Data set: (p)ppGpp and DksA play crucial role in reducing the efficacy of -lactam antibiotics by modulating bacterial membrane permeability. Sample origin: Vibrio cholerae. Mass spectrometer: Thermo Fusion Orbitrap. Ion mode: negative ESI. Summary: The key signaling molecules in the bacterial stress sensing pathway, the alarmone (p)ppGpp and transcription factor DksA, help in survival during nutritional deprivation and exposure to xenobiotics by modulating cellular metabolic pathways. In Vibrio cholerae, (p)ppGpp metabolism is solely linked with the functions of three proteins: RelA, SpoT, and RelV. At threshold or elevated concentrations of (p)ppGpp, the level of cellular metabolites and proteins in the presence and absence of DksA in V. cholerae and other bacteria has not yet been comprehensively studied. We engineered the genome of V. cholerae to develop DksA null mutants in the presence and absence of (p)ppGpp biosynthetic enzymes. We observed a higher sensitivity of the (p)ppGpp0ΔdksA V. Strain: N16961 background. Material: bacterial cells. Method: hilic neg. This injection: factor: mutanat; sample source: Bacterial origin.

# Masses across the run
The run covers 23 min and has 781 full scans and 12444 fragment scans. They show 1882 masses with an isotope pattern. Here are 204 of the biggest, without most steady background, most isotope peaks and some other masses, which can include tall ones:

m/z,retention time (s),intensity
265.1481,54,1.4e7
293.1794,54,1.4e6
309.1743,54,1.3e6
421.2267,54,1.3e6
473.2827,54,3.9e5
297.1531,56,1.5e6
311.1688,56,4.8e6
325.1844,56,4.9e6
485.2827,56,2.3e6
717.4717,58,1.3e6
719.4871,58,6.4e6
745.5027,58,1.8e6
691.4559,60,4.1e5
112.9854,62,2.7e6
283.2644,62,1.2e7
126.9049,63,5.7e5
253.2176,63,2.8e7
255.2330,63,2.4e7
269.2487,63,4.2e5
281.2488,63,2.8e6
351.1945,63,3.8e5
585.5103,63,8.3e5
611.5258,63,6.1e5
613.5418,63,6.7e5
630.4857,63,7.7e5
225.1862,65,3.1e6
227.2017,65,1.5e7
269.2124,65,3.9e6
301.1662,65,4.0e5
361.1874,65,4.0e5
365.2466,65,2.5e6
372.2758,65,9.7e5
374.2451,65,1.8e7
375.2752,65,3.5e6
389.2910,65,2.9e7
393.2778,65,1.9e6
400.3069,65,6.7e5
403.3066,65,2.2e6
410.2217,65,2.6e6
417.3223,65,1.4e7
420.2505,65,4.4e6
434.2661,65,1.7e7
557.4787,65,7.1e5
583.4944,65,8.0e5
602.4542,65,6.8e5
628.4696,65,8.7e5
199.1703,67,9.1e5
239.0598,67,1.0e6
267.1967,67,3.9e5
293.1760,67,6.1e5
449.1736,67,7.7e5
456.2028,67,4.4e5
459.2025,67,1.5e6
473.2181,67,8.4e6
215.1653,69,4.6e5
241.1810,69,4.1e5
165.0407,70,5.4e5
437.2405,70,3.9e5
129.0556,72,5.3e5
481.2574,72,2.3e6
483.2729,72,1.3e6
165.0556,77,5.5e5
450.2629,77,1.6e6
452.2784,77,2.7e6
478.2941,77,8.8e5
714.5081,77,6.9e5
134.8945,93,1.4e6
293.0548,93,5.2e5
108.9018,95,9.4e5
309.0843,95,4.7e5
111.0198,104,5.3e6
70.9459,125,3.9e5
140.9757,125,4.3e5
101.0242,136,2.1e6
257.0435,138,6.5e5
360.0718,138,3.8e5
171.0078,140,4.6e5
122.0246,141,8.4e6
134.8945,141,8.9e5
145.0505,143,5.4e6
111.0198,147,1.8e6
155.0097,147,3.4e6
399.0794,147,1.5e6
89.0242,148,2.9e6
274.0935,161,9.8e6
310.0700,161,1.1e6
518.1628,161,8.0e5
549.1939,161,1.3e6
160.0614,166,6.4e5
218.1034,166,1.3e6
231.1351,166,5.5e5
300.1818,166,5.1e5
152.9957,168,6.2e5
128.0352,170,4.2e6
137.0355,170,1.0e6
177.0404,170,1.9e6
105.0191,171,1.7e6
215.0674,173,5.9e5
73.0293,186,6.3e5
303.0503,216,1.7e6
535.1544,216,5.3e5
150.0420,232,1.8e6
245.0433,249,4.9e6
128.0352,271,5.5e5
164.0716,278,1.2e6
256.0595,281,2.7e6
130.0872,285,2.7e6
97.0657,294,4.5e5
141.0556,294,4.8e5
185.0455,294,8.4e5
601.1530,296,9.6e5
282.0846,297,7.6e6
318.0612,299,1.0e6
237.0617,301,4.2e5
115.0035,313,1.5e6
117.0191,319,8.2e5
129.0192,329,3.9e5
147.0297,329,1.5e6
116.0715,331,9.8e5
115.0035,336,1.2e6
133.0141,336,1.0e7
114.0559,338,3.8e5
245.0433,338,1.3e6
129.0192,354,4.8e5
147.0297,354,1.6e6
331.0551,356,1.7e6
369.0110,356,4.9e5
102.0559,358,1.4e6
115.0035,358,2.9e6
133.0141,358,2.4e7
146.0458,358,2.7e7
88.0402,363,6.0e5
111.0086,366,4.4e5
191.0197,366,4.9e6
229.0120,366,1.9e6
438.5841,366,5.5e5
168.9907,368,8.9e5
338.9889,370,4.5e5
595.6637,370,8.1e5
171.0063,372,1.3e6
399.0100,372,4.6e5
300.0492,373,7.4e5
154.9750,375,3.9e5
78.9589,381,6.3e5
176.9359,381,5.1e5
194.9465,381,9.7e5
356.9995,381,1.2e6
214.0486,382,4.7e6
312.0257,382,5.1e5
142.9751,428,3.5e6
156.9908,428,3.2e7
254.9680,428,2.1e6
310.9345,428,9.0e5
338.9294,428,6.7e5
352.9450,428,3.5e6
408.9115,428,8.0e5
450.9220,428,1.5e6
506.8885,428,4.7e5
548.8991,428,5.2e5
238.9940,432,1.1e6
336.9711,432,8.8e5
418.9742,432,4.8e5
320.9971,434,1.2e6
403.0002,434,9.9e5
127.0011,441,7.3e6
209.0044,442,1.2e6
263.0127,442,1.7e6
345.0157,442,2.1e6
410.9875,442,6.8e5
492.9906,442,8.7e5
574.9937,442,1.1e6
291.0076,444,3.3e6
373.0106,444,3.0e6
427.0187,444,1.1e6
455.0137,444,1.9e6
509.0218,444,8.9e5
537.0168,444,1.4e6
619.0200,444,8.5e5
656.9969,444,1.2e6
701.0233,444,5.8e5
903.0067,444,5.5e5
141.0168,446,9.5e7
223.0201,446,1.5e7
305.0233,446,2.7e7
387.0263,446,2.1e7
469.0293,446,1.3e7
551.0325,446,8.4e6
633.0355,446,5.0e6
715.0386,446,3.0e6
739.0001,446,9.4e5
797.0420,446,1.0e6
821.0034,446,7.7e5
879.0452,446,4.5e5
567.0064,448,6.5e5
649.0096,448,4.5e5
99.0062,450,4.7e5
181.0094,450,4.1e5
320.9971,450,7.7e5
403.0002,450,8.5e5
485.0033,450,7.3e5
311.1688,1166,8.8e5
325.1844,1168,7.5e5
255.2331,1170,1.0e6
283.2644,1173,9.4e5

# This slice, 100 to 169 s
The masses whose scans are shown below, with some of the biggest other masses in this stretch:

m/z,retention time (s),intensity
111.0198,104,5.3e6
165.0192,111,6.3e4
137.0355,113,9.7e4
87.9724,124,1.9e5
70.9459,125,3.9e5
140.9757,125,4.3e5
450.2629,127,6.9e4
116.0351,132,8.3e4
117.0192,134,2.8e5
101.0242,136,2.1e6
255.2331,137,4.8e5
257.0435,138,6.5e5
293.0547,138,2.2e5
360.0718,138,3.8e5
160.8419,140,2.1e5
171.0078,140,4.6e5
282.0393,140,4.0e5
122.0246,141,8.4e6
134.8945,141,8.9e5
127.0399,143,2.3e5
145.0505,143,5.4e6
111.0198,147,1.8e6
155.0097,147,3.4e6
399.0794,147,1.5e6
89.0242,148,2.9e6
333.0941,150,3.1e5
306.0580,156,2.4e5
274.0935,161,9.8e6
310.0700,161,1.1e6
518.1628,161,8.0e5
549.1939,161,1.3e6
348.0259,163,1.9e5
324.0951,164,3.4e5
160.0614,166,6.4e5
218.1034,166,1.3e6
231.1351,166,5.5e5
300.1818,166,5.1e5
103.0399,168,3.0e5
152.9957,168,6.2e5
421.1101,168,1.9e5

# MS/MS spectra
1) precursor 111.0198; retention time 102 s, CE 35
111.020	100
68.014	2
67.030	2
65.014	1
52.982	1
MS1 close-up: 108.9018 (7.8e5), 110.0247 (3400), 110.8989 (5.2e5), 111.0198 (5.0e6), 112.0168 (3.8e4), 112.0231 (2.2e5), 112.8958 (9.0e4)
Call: Assigned ions: 68.014 C3H2NO-, 67.030 C3H3N2-, 65.014 C3HN2-. The ion is C4H3N2O2-.

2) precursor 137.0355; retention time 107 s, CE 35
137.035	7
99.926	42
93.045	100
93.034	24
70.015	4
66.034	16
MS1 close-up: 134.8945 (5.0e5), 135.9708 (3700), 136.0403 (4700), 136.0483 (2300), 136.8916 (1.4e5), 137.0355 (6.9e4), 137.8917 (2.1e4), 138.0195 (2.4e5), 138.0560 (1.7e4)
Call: Assigned ions: 93.045 C5H5N2-, 66.034 C4H4N-. Ion C6H5N2O2-, likely [M-H]- of C6H6N2O2; structure open.
Chance of each structure for C6H6N2O2 [M-H]-:
Urocanic acid, O=C(O)C=Cc1cnc[nH]1: 0.18
2-aminonicotinic acid, Nc1ncccc1C(=O)O: 0.08
6-aminonicotinic acid, Nc1ccc(C(=O)O)cn1: 0.03
other: 0.71

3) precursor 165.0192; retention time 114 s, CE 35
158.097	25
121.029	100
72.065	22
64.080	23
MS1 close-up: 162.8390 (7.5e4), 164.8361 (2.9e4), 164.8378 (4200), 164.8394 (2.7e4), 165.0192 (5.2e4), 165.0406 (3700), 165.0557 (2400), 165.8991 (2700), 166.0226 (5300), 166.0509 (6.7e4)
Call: Ion C8H5O4-, likely [M-H]- of C8H6O4; structure open.

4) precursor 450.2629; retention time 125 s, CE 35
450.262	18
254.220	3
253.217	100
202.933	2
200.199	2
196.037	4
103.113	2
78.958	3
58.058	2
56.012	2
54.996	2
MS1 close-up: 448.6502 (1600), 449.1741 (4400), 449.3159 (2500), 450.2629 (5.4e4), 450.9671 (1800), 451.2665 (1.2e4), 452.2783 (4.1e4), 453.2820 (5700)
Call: Fragments: 253.217 C16H29O2-, 196.037 C5H11NO5P-. lysophosphatidylethanolamine; LPE 16:1; C21H42NO7P; [M-H]-.

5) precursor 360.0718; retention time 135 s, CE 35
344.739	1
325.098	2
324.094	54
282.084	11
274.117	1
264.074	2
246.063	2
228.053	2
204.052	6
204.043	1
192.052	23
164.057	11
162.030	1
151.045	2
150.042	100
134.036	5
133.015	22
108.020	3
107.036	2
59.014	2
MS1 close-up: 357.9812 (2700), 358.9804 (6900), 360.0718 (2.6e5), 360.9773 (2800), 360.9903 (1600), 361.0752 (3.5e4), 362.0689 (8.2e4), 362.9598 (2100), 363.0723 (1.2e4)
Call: Fragments: 324.094 C12H14N5O6-, 150.042 C5H4N5O-. Ion C12H15ClN5O6-, likely [M+Cl]- of C12H15N5O6; structure open. Class: Purine nucleosides.
Chance of each structure for C12H15N5O6 [M+Cl]-:
CC(=O)OCC1OC(n2cnc3c(=O)[nH]c(N)nc32)C(O)C1O: 0.18
CC(=O)Nc1nc2c(ncn2C2OC(CO)C(O)C2O)c(=O)[nH]1: 0.06
other: 0.76

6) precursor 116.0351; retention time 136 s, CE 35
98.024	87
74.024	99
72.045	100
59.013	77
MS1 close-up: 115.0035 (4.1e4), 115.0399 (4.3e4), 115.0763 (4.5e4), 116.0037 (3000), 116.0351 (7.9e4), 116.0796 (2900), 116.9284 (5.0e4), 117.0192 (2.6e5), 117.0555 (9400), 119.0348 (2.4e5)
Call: Assigned product ions: 98.024 C4H4NO2-, 74.024 C2H4NO2-, 72.045 C3H6NO-. Ion C4H6NO3-, likely [M-H]- of C4H7NO3; structure open.

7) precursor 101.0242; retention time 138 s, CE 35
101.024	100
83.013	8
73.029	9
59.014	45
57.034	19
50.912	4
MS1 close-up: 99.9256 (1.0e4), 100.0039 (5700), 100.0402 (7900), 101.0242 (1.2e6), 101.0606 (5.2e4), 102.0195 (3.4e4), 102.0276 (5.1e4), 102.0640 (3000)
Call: Assigned product ions: 59.014 C2H3O2-, 57.034 C3H5O-. The ion is C4H5O3-.

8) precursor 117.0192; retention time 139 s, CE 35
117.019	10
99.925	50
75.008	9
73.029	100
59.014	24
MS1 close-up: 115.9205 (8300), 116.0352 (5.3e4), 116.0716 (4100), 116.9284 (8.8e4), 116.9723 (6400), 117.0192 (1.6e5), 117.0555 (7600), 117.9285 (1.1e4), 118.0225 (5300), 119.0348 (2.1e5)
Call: Peaks explained: 75.008 C2H3O3-, 73.029 C3H5O2-, 59.014 C2H3O2-. The ion is C4H5O4-.

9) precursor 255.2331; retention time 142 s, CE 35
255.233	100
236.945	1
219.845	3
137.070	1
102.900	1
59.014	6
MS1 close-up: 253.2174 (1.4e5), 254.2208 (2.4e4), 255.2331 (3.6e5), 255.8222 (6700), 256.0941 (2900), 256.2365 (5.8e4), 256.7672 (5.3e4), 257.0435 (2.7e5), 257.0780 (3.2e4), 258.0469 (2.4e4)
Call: The ion is C16H31O2-.
Chance of each structure for C16H32O2 [M-H]-:
tetradecan-2-yl acetate, CCCCCCCCCCCCC(C)OC(C)=O: 0.04
Tetradecyl acetate, CCCCCCCCCCCCCCOC(C)=O: 0.04
tetradecan-6-yl acetate, CCCCCCCCC(CCCCC)OC(C)=O: 0.03
tetradecan-7-yl acetate, CCCCCCCC(CCCCCC)OC(C)=O: 0.03
other: 0.86

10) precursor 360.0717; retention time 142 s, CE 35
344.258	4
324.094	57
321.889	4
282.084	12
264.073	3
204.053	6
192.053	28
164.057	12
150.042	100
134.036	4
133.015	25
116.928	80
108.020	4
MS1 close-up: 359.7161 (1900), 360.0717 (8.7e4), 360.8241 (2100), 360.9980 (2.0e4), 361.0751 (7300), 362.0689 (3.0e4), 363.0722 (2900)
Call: Fragments: 324.094 C12H14N5O6-, 150.042 C5H4N5O-. Ion C12H15ClN5O6-, likely [M+Cl]- of C12H15N5O6; structure open. Class: Purine nucleosides.
Chance of each structure for C12H15N5O6 [M+Cl]-:
CC(=O)OCC1OC(n2cnc3c(=O)[nH]c(N)nc32)C(O)C1O: 0.18
CC(=O)Nc1nc2c(ncn2C2OC(CO)C(O)C2O)c(=O)[nH]1: 0.06
other: 0.76

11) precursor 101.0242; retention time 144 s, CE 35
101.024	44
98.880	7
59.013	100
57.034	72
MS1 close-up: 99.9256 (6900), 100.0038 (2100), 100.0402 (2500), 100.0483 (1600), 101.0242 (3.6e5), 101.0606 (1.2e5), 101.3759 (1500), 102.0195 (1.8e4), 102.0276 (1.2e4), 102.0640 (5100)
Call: Peaks explained: 59.013 C2H3O2-, 57.034 C3H5O-. The ion is C4H5O3-.

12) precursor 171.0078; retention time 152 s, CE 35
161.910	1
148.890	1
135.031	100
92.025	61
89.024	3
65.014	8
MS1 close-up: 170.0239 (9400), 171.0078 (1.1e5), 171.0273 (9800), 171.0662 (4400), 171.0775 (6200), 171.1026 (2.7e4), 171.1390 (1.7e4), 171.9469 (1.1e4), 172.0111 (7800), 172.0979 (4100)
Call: Fragments: 135.031 C5H3N4O-, 92.025 C4H2N3-, 65.014 C3HN2-. The ion is C5H4ClN4O-.

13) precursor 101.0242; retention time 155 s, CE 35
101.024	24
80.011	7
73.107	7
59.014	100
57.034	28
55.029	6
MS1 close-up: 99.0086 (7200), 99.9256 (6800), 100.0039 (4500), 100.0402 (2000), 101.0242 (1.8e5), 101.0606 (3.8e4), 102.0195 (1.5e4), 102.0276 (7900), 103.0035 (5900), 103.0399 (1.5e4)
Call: The ion is C4H5O3-.

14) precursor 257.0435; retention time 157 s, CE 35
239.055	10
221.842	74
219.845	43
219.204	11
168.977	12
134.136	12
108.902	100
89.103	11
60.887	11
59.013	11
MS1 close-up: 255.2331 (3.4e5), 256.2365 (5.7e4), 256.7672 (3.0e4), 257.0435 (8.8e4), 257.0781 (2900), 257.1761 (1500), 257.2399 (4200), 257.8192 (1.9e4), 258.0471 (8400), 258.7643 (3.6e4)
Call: Likely inorganic or metal-containing ion.

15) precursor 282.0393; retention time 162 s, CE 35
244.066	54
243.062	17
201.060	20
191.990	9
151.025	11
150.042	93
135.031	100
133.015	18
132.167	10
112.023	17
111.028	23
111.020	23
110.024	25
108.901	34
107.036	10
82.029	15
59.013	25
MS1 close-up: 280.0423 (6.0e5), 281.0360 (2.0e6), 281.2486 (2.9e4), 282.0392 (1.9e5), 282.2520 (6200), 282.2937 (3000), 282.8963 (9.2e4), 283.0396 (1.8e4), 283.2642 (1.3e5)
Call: Not annotated.

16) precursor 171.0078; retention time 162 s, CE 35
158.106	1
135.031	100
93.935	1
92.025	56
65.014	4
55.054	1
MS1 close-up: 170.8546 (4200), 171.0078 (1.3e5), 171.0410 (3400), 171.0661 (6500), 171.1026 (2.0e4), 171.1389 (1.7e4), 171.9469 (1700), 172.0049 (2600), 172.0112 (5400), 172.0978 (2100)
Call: Assigned ions: 135.031 C5H3N4O-, 92.025 C4H2N3-. The ion is C5H4ClN4O-.

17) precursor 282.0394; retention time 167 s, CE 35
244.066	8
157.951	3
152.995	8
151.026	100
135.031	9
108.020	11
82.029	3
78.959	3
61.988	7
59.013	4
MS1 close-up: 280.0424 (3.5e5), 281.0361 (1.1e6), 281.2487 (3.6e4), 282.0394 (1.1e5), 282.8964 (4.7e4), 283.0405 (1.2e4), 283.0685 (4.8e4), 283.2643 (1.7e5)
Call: No confident match or formula.

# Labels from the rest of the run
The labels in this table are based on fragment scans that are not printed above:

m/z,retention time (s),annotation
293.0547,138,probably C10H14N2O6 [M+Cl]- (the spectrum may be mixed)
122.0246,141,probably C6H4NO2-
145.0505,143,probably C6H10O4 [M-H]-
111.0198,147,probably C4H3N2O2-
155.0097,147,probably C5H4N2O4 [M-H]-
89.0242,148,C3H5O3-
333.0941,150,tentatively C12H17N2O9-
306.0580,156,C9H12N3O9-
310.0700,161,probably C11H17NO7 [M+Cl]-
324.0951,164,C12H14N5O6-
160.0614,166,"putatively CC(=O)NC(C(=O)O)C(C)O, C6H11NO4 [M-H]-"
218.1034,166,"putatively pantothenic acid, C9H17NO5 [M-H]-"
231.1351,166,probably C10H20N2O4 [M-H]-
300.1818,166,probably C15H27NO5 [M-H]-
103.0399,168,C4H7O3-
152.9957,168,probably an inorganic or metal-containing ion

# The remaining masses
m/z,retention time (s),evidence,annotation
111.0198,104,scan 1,C4H3N2O2-
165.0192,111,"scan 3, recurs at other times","probably C8H6O4 [M-H]- (perhaps background, or a peak's tail)"
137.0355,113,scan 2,probably C6H6N2O2 [M-H]-
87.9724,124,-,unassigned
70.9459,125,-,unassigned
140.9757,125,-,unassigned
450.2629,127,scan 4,"LPE 16:1, C21H42NO7P [M-H]-"
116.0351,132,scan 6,probably C4H7NO3 [M-H]-
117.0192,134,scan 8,C4H5O4-
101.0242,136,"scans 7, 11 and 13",C4H5O3-
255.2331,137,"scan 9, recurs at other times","C16H31O2- (perhaps background, or a peak's tail)"
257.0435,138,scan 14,probably an inorganic or metal-containing ion
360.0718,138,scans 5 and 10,probably C12H15N5O6 [M+Cl]-
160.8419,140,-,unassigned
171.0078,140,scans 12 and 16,C5H4ClN4O-
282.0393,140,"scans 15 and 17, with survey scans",probably an isotope peak of 279.0391
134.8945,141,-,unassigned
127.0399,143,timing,probably [M-H-H2O]- of the molecule that gives 145.0505 (C6H10O4)
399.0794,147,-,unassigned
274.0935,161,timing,probably [M-H]- of the molecule that gives 310.0700 (C11H17NO7)
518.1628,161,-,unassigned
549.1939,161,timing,probably [2M-H]- of the molecule that gives 310.0700 (C11H17NO7)
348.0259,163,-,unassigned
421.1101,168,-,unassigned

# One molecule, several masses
- At 143 s, 2 masses probably come from one molecule, C6H10O4: 145.0505 [M-H]- and 127.0399 [M-H-H2O]-.
- At 161 s, 3 masses probably come from one molecule, C11H17NO7: 310.0700 [M+Cl]-, 274.0935 [M-H]- and 549.1939 [2M-H]-.